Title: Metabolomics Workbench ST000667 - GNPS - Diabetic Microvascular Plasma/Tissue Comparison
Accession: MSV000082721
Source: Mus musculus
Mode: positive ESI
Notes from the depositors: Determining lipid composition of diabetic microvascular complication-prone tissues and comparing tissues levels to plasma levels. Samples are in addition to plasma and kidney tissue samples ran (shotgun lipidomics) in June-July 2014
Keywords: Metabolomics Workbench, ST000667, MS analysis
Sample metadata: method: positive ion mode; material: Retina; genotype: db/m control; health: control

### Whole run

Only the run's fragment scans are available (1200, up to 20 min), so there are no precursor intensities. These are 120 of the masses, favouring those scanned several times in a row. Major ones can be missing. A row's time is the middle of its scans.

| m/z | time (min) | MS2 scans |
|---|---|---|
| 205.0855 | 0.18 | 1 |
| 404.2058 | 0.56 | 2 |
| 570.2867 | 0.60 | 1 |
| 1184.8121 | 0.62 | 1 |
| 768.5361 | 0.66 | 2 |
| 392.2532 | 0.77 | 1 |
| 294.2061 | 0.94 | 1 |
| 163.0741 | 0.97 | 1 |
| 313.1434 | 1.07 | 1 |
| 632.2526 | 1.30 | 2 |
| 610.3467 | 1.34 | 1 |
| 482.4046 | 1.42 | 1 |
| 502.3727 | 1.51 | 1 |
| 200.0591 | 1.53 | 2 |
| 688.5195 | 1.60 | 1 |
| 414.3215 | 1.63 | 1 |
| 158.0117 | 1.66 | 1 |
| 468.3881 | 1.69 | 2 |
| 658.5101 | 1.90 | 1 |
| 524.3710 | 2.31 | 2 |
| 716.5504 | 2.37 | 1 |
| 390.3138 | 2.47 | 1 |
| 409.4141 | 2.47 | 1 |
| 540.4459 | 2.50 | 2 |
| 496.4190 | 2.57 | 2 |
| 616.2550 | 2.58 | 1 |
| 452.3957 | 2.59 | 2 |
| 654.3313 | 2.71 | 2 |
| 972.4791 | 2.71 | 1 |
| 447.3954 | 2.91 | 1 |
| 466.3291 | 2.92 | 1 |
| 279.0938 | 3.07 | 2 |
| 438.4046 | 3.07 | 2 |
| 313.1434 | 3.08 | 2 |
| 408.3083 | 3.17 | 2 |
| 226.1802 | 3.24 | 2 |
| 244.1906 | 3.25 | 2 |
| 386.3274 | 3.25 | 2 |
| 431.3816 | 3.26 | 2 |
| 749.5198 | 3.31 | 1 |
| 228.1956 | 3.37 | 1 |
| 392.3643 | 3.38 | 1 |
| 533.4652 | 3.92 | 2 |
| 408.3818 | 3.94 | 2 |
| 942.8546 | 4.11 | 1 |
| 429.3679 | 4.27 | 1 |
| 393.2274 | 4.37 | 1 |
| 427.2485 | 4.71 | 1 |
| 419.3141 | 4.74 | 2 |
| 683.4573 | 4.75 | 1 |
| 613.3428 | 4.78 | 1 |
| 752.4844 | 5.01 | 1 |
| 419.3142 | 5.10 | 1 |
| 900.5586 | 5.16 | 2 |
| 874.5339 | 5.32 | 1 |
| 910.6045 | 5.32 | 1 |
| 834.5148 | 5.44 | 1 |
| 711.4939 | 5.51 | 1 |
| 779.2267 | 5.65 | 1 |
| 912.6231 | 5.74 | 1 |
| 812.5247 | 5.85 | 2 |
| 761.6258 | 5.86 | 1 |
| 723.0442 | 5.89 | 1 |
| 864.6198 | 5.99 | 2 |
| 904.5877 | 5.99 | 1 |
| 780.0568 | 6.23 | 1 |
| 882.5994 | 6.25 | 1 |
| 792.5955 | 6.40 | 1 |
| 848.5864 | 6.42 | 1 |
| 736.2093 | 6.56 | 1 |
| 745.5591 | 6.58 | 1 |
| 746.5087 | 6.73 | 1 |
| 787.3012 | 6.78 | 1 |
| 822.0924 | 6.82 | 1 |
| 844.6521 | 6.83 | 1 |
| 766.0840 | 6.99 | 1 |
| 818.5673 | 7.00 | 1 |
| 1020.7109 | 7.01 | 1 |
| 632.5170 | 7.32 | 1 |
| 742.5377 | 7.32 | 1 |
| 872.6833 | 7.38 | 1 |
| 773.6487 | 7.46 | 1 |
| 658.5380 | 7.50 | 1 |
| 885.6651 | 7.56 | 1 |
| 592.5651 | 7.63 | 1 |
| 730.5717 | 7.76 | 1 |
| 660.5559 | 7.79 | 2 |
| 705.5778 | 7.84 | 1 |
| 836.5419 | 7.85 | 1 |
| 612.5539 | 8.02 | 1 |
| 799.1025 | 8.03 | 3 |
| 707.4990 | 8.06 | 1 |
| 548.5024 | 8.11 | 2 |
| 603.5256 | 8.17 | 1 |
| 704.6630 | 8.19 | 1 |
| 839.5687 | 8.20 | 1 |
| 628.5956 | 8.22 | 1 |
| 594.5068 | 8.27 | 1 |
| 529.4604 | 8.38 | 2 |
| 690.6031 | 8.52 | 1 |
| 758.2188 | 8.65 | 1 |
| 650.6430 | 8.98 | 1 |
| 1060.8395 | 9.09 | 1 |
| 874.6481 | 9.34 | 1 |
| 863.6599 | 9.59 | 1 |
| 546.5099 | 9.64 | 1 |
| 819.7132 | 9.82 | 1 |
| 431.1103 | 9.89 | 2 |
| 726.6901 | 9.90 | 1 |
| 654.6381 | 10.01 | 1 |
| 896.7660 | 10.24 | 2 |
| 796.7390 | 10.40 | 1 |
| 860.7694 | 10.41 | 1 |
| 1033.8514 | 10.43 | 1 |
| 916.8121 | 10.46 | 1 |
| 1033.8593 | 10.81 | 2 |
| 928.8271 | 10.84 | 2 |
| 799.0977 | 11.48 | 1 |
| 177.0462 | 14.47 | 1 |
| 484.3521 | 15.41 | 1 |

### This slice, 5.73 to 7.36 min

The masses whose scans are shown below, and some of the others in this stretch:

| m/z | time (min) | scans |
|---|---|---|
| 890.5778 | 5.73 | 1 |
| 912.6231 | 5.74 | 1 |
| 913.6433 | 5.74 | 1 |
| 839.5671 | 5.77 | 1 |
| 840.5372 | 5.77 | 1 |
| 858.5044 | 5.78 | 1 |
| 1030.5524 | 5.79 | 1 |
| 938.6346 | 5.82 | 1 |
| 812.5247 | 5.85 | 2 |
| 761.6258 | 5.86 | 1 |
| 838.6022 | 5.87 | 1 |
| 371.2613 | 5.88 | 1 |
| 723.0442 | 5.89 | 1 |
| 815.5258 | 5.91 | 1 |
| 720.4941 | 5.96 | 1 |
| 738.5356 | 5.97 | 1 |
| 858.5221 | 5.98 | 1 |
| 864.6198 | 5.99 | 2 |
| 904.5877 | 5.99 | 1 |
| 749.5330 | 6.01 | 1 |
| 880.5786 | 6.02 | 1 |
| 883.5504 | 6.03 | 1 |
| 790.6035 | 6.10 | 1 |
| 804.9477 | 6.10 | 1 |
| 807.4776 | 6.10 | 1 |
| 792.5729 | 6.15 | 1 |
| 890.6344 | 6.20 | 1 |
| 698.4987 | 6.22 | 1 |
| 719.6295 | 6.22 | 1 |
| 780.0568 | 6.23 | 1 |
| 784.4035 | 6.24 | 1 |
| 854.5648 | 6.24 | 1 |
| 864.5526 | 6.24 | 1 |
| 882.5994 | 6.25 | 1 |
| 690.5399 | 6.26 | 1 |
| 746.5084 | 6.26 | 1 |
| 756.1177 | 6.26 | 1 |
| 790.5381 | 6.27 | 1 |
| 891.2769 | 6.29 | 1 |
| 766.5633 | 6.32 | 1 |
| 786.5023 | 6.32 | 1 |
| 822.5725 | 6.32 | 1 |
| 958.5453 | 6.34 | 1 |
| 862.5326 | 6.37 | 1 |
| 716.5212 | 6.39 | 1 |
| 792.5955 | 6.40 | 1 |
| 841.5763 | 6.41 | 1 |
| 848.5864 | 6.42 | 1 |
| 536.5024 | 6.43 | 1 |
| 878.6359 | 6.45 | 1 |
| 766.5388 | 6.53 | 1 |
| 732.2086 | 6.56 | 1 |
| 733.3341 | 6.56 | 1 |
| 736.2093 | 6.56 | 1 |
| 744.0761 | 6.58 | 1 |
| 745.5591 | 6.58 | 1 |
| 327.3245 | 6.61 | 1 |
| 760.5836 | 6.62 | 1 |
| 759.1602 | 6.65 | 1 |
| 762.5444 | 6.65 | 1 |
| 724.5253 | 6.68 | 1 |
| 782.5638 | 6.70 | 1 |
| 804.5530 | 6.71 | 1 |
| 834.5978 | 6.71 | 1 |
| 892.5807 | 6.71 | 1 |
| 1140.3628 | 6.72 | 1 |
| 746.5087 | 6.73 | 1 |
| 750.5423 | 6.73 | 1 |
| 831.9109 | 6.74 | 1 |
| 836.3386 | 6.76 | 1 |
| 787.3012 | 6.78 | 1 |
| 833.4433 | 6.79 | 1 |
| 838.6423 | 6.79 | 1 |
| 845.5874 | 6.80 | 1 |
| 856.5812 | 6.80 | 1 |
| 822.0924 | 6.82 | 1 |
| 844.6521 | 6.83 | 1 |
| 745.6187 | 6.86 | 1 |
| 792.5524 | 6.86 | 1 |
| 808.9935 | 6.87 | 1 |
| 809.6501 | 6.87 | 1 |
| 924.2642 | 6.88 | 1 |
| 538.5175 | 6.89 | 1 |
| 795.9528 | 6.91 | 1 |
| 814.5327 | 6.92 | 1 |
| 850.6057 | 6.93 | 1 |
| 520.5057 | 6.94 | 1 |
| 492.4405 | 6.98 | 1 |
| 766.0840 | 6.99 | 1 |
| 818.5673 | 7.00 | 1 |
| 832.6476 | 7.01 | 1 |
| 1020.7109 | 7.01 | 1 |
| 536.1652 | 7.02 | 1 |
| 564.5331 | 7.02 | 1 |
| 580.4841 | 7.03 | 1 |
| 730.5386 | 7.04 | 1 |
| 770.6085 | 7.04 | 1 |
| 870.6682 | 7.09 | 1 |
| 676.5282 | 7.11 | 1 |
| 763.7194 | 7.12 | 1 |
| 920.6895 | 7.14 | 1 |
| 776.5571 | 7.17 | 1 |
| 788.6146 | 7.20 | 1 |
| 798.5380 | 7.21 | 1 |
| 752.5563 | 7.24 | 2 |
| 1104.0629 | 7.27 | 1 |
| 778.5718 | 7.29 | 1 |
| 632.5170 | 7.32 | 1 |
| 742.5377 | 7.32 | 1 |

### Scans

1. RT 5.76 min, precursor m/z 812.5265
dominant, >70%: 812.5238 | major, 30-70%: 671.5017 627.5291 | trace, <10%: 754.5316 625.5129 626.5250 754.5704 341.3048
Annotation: Ion formula probably C47H75NO8P+.

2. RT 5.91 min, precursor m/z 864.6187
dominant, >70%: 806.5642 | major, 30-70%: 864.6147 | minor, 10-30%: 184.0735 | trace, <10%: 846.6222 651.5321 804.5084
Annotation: A weak lead: Hex2Cer 34:1;O2, C46H87NO13, [M+H]+. The selected precursor is its M+2 isotope peak. (p = 0.59)

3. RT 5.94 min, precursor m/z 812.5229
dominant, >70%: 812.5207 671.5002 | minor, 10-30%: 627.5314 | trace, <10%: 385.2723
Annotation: Ion formula probably C47H75NO8P+.

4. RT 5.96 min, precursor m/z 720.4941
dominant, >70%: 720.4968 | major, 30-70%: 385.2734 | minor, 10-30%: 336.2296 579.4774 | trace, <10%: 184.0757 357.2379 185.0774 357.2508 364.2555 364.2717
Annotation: Composition C41H71NO7P+; not identified further. (p = 0.99). Class: Glycerophospholipids.
Annotated peaks: 184.0757: C12H10NO+; 336.2296: C16H35NO4P+; 579.4774: C39H63O3+ (loss of C2H8NO4P); 720.4968: C41H71NO7P+ (precursor)

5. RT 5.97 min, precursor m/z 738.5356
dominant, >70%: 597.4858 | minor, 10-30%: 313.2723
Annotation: Probably PC O-32:2, C40H78NO7P, as [M+Na]+. Another ion of the same compound would help confirm this. (p = 0.77).
Annotated peaks: 313.2723: C19H37O3+

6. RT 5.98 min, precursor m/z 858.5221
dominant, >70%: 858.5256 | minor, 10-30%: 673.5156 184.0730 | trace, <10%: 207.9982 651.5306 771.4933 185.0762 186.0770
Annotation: Composition C46H78NNaO10P+; not identified further. (p = 0.94). Class: Glycerophospholipids.
Annotated peaks: 207.9982: C3H8NNaO6P+; 858.5256: C46H78NNaO10P+ (precursor)

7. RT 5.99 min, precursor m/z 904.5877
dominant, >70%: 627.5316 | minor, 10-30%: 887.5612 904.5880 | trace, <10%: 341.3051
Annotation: Lipid: PI 38:4 (C47H83O13P, [M+NH4]+).
Annotated peaks: 341.3051: C21H41O3+; 627.5316: C41H71O4+; 887.5612: C47H84O13P+ (loss of NH3); 904.5880: C47H87NO13P+ (precursor)

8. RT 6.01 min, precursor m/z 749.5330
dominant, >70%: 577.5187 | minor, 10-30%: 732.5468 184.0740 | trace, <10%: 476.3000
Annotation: Likely formula C40H77O10P ([M+H]+, ion C40H78O10P+). (p = 0.94). Class: Glycerophospholipids.
Annotated peaks: 577.5187: C37H69O4+ (loss of C3H9O6P)

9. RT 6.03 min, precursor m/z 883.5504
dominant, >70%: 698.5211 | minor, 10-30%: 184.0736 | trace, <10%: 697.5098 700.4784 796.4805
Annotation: Ion formula probably C46H84KO13+. Another ion of the same compound would help confirm this. (p = 0.59).
Annotated peaks: 697.5098: C36H73O12+ (loss of C10H11KO)

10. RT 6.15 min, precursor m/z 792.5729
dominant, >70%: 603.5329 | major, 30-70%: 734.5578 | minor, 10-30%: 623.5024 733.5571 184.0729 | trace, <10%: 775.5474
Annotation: [M+NH4]+ of PG 36:2, C42H79O10P (rule-based lipid annotation).
Annotated peaks: 603.5329: C39H71O4+; 775.5474: C42H80O10P+ (loss of NH3)

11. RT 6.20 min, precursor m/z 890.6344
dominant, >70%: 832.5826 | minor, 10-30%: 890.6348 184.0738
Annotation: Composition C48H92NO11S+; not identified further. A better scan would help confirm this. Some main peaks are unassigned, so the spectrum may be mixed.

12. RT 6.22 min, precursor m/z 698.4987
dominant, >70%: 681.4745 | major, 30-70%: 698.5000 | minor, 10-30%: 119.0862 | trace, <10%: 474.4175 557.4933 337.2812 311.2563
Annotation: Ion formula probably C42H68NO7+. (p = 0.58).
Annotated peaks: 119.0862: C9H11+; 474.4175: C27H56NO5+; 557.4933: C37H65O3+ (loss of C5H3NO4); 681.4745: C42H65O7+ (loss of NH3); 698.5000: C42H68NO7+ (precursor)
Ranked candidates for C42H64O7 [M+NH4]+: 0.14 CCCCCCCCCCCCCCCCCC(=O)OCC(O)C1OC(c2ccc(C)c(C)c2)OC2COC(c3ccc(C)c(C)c3)OC21; 0.86 none of these

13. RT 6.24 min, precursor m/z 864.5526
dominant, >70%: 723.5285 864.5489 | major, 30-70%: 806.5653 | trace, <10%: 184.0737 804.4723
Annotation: Ion formula probably C51H79NO8P+. (p = 0.82). Class: Glycerophospholipids.
Annotated peaks: 184.0737: C5H15NO4P+; 864.5489: C51H79NO8P+ (precursor)

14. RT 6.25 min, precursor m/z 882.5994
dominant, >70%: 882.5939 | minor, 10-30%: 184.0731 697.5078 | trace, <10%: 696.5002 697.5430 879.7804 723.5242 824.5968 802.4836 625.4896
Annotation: phosphatidylcholine; PC 44:10; C52H84NO8P; [M+H]+.
Annotated peaks: 184.0731: C5H15NO4P+; 696.5002: C39H71NO7P+ (loss of C13H14O); 824.5968: C50H83NO6P+ (loss of C2H2O2); 882.5939: C52H85NO8P+ (precursor)

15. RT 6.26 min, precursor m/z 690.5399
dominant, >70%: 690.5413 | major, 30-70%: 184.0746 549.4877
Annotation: ether phosphatidylcholine; PC O-30:1; C38H76NO7P; [M+H]+.
Annotated peaks: 549.4877: C35H65O4+; 690.5413: C38H77NO7P+ (precursor)

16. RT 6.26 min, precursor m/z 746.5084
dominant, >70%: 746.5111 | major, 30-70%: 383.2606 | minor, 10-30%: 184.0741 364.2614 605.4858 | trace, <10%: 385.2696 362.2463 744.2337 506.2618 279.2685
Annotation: Composition C43H73NO7P+; not identified further. (p = 0.92). Class: Glycerophospholipids. A better scan would help confirm this.
Annotated peaks: 184.0741: C5H15NO4P+; 279.2685: C19H35O+; 364.2614: C18H39NO4P+; 385.2696: C18H42O6P+; 746.5111: C43H73NO7P+ (precursor)

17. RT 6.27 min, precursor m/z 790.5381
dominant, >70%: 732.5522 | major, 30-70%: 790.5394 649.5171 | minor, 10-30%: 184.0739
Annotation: Composition C45H77NO8P+; not identified further.

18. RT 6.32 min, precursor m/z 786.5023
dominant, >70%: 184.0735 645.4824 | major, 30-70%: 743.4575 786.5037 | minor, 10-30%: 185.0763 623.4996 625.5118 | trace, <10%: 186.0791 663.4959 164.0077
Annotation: Ion formula probably C43H74NNaO8P+.

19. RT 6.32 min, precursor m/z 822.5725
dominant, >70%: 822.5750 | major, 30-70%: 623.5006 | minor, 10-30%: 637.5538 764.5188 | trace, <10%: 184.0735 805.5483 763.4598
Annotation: Ion formula probably C48H82NNaO6P+. Another ion of the same compound would help confirm this.

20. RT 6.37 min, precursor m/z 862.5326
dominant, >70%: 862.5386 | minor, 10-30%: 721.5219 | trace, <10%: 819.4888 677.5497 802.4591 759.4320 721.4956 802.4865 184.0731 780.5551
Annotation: A weak lead: PE 44:10, C49H78NO8P, [M+Na]+. (p = 0.56).
Annotated peaks: 780.5551: C49H75NNaO5+ (loss of H3O3P); 862.5386: C49H78NNaO8P+ (precursor)

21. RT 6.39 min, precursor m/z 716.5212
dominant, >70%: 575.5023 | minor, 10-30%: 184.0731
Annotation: Composition C39H75NO8P+; not identified further. (p = 1.00). Class: Glycerophospholipids.
Annotated peaks: 184.0731: C5H15NO4P+; 575.5023: C37H67O4+ (loss of C2H8NO4P)

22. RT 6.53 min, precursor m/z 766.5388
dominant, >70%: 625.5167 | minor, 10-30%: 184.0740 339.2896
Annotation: Composition C43H77NO8P+; not identified further.

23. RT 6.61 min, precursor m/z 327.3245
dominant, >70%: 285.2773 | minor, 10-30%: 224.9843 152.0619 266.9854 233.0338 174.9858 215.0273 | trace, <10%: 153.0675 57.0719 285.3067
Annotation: Ion formula probably C21H43O2+. A better scan would help confirm this. (p = 0.70).
Annotated peaks: 285.2773: C18H37O2+ (loss of C3H6)
Ranked candidates for C21H42O2 [M+H]+: 0.13 propyl octadecanoate, CCCCCCCCCCCCCCCCCC(=O)OCCC; 0.07 propan-2-yl octadecanoate, CCCCCCCCCCCCCCCCCC(=O)OC(C)C; 0.80 none of these

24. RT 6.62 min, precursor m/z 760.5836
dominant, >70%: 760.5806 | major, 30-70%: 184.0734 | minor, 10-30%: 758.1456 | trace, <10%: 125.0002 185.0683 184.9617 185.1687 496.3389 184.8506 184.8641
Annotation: Lipid: PC 34:1 (C42H82NO8P, [M+H]+).
Annotated peaks: 125.0002: C2H6O4P+; 184.0734: C5H15NO4P+; 185.0683: C8H11NO4+•; 496.3389: C24H51NO7P+; 760.5806: C42H83NO8P+ (precursor)

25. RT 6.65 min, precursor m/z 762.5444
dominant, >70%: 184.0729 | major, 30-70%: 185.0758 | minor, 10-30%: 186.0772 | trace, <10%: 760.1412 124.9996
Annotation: ether phosphatidylcholine; PC O-36:7; C44H76NO7P; [M+H]+. Only the total of carbons and double bonds is known.
Annotated peaks: 124.9996: C2H6O4P+; 184.0729: C5H15NO4P+

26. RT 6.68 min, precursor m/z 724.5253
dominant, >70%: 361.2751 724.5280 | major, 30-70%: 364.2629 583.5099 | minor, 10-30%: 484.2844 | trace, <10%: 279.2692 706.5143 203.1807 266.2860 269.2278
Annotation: A weak lead: PE O-36:5, C41H74NO7P, [M+H]+. (p = 0.59).
Annotated peaks: 203.1807: C15H23+; 269.2278: C20H29+; 279.2692: C19H35O+; 361.2751: C23H37O3+; 484.2844: C25H43NO6P+; 583.5099: C39H67O3+ (loss of C2H8NO4P); 706.5143: C41H73NO6P+ (loss of H2O); 724.5280: C41H75NO7P+ (precursor)

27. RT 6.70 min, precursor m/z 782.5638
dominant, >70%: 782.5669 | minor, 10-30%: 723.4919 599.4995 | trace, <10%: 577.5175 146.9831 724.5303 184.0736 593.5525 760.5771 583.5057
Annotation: Appears at about the same time as scan 24, and the two masses fit one molecule, C42H82NO8P, as [M+H]+ there and [M+Na]+ here. [M+Na]+ of PC 34:1, C42H82NO8P. (p = 0.93).
Annotated peaks: 593.5525: C38H73O4+ (loss of C4H9NNaO4P); 599.4995: C37H68NaO4+ (loss of C5H14NO4P); 723.4919: C39H73NaO8P+ (loss of C3H9N); 782.5669: C42H82NNaO8P+ (precursor)

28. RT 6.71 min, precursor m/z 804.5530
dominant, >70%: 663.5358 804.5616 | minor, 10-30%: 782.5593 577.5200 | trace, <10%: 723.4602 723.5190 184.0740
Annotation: phosphatidylethanolamine; PE 41:7; C46H78NO8P; [M+H]+.
Annotated peaks: 577.5200: C37H69O4+; 663.5358: C44H71O4+ (loss of C2H8NO4P); 804.5616: C46H79NO8P+ (precursor)

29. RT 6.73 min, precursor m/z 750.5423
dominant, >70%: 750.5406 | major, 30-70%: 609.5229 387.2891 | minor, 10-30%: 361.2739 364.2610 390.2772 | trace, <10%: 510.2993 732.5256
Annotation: Composition C43H77NO7P+; not identified further. (p = 1.00). Class: Glycerophospholipids.
Annotated peaks: 361.2739: C23H37O3+; 364.2610: C18H39NO4P+; 387.2891: C25H39O3+; 510.2993: C27H45NO6P+; 750.5406: C43H77NO7P+ (precursor)

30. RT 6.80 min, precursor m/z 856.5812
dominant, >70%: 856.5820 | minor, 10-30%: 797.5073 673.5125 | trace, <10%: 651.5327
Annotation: Likely formula C48H84NO8P ([M+Na]+, ion C48H84NNaO8P+). (p = 0.88). Class: Glycerophospholipids.
Annotated peaks: 797.5073: C45H75NaO8P+ (loss of C3H9N); 856.5820: C48H84NNaO8P+ (precursor)

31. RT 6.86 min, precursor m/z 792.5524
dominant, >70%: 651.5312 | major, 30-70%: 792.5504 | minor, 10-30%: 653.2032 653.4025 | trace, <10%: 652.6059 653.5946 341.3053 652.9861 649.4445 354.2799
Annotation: PE 40:6, C45H78NO8P, [M+H]+; phosphatidylethanolamine by its class-specific fragments.
Annotated peaks: 341.3053: C21H41O3+; 354.2799: C24H36NO+; 652.6059: C44H78NO2+ (loss of CHO6P); 653.4025: C35H60NO8P+•; 792.5504: C45H79NO8P+ (precursor)

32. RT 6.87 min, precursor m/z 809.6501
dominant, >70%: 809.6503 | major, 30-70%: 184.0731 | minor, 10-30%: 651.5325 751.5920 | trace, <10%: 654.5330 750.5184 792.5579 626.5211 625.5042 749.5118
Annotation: Probably SM 42:4;O2, C47H89N2O6P, as [M+H]+. (p = 0.76).
Annotated peaks: 184.0731: C5H15NO4P+; 625.5042: C36H70N2O4P+ (loss of C11H20O2); 751.5920: C44H82NO6P+•; 809.6503: C47H90N2O6P+ (precursor)

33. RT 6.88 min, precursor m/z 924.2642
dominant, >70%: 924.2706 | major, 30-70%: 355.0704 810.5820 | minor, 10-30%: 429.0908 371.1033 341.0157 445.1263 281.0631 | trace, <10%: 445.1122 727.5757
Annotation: Likely siloxane background ion. A better scan would help confirm this. (p = 0.93)

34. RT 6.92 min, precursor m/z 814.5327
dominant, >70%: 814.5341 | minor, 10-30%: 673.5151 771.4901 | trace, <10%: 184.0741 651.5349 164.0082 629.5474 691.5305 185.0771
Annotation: Comes out with scan 31, and the two masses fit one molecule, C45H78NO8P, as [M+H]+ there and [M+Na]+ here. So this ion is probably C45H78NNaO8P+.

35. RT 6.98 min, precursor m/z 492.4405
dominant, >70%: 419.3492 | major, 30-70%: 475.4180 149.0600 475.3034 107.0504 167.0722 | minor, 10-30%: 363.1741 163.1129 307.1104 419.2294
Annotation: Composition C31H58NO3+; not identified further. A better scan would help confirm this.

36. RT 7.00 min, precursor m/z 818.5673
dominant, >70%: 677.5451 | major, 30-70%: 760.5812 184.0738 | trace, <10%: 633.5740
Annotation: Composition C47H81NO8P+; not identified further. (p = 0.96). Class: Glycerophospholipids.
Annotated peaks: 184.0738: C5H15NO4P+

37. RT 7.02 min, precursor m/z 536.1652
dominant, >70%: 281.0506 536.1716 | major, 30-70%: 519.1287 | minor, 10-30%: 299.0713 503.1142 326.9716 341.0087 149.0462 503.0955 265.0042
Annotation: Likely siloxane background ion. A better scan would help confirm this. (p = 0.93)

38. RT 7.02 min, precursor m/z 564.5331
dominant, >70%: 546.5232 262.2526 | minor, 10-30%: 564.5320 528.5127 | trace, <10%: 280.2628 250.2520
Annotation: A weak lead: Cer 36:2;O2, C36H69NO3, [M+H]+. (p = 0.58).
Annotated peaks: 250.2520: C17H32N+; 262.2526: C18H32N+; 280.2628: C18H34NO+; 528.5127: C36H66NO+ (loss of 2 H2O); 546.5232: C36H68NO2+ (loss of H2O); 564.5320: C36H70NO3+ (precursor)

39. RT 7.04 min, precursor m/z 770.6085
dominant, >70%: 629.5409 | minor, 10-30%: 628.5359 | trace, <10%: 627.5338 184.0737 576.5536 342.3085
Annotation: Ion formula probably C44H84NO9+. A better scan would help confirm this.

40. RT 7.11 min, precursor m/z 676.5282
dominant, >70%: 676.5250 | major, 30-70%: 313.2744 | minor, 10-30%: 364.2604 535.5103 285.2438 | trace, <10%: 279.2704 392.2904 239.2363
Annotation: [M+H]+ of C37H74NO7P. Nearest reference: PE O-32:1; the fit is partial. (ether phosphatidylethanolamine).
Annotated peaks: 239.2363: C16H31O+; 285.2438: C17H33O3+; 313.2744: C19H37O3+; 364.2604: C18H39NO4P+; 676.5250: C37H75NO7P+ (precursor)

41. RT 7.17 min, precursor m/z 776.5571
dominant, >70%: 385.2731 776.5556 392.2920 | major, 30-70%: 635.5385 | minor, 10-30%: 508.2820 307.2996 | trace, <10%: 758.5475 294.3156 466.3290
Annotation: A weak lead: PE O-40:7, C45H78NO7P, [M+H]+. (p = 0.51).
Annotated peaks: 294.3156: C20H40N+; 307.2996: C21H39O+; 392.2920: C20H43NO4P+; 466.3290: C23H49NO6P+; 508.2820: C27H43NO6P+; 758.5475: C45H77NO6P+ (loss of H2O); 776.5556: C45H79NO7P+ (precursor)

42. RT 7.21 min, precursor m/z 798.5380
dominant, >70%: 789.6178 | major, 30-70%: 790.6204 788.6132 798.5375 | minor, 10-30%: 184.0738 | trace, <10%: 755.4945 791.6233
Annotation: Comes out with scan 41, and together they fit one molecule, C45H78NO7P, as [M+H]+ there and [M+Na]+ here. That would make the ion C45H78NNaO7P+.

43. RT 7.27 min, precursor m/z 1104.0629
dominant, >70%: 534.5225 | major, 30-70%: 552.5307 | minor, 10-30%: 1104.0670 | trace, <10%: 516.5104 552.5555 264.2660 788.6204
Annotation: Ion formula probably C70H139N2O6+. Some main peaks are unassigned, so the spectrum may be mixed.

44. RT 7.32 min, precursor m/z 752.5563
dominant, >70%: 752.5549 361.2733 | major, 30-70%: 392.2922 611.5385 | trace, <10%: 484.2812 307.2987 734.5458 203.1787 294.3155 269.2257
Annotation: [M+H]+ of PE O-38:5, C43H78NO7P. (p = 0.99).
Annotated peaks: 203.1787: C15H23+; 269.2257: C20H29+; 294.3155: C20H40N+; 307.2987: C21H39O+; 361.2733: C23H37O3+; 392.2922: C20H43NO4P+; 484.2812: C25H43NO6P+; 611.5385: C41H71O3+ (loss of C2H8NO4P); 734.5458: C43H77NO6P+ (loss of H2O); 752.5549: C43H79NO7P+ (precursor)

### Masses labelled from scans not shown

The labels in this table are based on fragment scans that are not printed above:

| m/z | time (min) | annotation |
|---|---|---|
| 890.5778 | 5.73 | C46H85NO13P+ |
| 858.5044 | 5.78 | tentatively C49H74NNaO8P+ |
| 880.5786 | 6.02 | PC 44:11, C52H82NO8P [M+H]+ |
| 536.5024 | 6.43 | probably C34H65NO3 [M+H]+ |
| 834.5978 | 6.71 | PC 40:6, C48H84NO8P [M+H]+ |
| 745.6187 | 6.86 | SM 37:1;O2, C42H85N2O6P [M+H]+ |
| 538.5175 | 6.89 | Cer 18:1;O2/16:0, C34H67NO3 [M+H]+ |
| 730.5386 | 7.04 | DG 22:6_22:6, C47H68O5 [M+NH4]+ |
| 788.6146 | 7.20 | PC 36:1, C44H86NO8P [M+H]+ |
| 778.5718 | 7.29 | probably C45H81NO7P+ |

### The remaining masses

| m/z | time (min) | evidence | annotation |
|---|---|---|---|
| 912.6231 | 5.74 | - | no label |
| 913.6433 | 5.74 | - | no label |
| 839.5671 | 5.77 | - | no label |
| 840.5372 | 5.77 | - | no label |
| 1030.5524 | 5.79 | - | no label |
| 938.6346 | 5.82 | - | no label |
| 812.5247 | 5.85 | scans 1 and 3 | tentatively C47H75NO8P+ |
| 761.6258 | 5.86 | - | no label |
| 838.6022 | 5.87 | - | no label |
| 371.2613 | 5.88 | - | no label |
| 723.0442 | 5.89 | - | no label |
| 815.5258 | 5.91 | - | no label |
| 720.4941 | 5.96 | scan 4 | C41H71NO7P+ |
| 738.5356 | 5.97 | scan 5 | likely PC O-32:2, C40H78NO7P [M+Na]+ |
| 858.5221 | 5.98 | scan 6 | C46H78NNaO10P+ |
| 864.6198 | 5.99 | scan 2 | perhaps an isotope peak of C46H88NO13+ |
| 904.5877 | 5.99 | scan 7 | PI 38:4, C47H83O13P [M+NH4]+ |
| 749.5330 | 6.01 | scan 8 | probably C40H77O10P [M+H]+ |
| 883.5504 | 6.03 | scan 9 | tentatively C46H84KO13+ |
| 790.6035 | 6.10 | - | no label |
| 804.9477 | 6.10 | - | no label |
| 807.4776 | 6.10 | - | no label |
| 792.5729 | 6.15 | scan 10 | PG 36:2 or its isomer BMP, C42H79O10P [M+NH4]+ |
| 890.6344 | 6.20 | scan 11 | probably C48H92NO11S+ (the spectrum may be mixed) |
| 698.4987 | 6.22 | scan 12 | tentatively C42H68NO7+ |
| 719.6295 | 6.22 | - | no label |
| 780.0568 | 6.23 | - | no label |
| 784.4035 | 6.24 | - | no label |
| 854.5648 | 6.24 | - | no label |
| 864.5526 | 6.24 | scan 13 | tentatively C51H79NO8P+ |
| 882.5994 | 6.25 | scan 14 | PC 44:10, C52H84NO8P [M+H]+ |
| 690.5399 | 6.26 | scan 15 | PC O-30:1, C38H76NO7P [M+H]+ |
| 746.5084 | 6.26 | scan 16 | probably C43H73NO7P+ |
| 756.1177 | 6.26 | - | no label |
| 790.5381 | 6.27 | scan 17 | probably C45H77NO8P+ |
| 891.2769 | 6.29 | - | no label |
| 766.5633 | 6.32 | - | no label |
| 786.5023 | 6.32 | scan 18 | tentatively C43H74NNaO8P+ |
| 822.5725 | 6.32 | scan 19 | tentatively C48H82NNaO6P+ |
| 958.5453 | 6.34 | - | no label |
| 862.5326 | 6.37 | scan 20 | tentatively PE 44:10, C49H78NO8P [M+Na]+ |
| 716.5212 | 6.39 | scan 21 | C39H75NO8P+ |
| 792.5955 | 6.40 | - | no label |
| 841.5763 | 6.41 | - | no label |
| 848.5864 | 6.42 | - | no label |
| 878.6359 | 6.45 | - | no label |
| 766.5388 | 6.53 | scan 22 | probably C43H77NO8P+ |
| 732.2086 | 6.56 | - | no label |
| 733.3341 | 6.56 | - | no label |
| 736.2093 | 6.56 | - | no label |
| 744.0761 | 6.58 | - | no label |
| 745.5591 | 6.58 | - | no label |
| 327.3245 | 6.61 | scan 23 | tentatively C21H43O2+ |
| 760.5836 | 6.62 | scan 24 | PC 34:1, C42H82NO8P [M+H]+ |
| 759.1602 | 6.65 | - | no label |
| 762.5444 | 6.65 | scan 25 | PC O-36:7, C44H76NO7P [M+H]+ |
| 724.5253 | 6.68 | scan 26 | tentatively PE O-36:5, C41H74NO7P [M+H]+ |
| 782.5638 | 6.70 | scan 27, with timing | probably [M+Na]+ of the molecule that gives 760.5836 (PC 34:1) |
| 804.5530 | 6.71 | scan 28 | PE 41:7, C46H78NO8P [M+H]+ |
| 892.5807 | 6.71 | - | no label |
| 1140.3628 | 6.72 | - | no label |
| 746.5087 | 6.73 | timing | probably [M+Na]+ of the molecule that gives 724.5253 (tentatively PE O-36:5) |
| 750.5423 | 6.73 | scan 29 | C43H77NO7P+ |
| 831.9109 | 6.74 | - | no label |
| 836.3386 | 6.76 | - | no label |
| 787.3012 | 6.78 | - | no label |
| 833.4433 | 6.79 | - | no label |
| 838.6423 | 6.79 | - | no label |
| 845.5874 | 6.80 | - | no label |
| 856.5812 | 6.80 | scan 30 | probably C48H84NO8P [M+Na]+ |
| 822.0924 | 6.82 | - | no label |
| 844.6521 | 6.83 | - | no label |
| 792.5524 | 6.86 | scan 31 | PE 40:6, C45H78NO8P [M+H]+ |
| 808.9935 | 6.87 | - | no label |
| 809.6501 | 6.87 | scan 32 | likely SM 42:4;O2, C47H89N2O6P [M+H]+ |
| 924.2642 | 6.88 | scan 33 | probably a siloxane background ion |
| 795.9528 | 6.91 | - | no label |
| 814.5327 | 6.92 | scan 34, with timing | probably [M+Na]+ of the molecule that gives 792.5524 (PE 40:6) |
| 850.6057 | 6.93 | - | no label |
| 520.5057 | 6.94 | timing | probably [M+H-H2O]+ of the molecule that gives 538.5175 (Cer 18:1;O2/16:0) |
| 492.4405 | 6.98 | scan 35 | probably C31H58NO3+ |
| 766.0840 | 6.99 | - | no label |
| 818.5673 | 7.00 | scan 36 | C47H81NO8P+ |
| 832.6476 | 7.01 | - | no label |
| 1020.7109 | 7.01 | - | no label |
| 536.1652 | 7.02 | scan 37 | probably a siloxane background ion |
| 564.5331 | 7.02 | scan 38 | tentatively Cer 36:2;O2, C36H69NO3 [M+H]+ |
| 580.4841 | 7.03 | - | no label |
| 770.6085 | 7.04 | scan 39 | tentatively C44H84NO9+ |
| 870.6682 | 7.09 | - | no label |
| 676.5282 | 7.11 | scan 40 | tentatively PE O-32:1 or an isomer, C37H74NO7P [M+H]+ |
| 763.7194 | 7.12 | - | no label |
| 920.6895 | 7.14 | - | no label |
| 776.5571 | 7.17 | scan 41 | tentatively PE O-40:7, C45H78NO7P [M+H]+ |
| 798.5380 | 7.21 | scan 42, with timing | probably [M+Na]+ of the molecule that gives 776.5571 (tentatively PE O-40:7) |
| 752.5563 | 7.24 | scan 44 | PE O-38:5, C43H78NO7P [M+H]+ |
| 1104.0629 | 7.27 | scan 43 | tentatively C70H139N2O6+ (the spectrum may be mixed) |
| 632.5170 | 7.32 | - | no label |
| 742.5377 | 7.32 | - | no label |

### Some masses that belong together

- At 6.62 min, 2 masses probably come from one molecule, PC 34:1 (C42H82NO8P): 760.5836 [M+H]+ and 782.5638 [M+Na]+.
- At 6.68 min, 2 masses probably come from one molecule, tentatively PE O-36:5 (C41H74NO7P): 724.5253 [M+H]+ and 746.5087 [M+Na]+.
- At 6.86 min, 2 masses probably come from one molecule, PE 40:6 (C45H78NO8P): 792.5524 [M+H]+ and 814.5327 [M+Na]+.
- At 6.89 min, 2 masses probably come from one molecule, Cer 18:1;O2/16:0 (C34H67NO3): 538.5175 [M+H]+ and 520.5057 [M+H-H2O]+.
- At 7.17 min, 2 masses probably come from one molecule, tentatively PE O-40:7 (C45H78NO7P): 776.5571 [M+H]+ and 798.5380 [M+Na]+.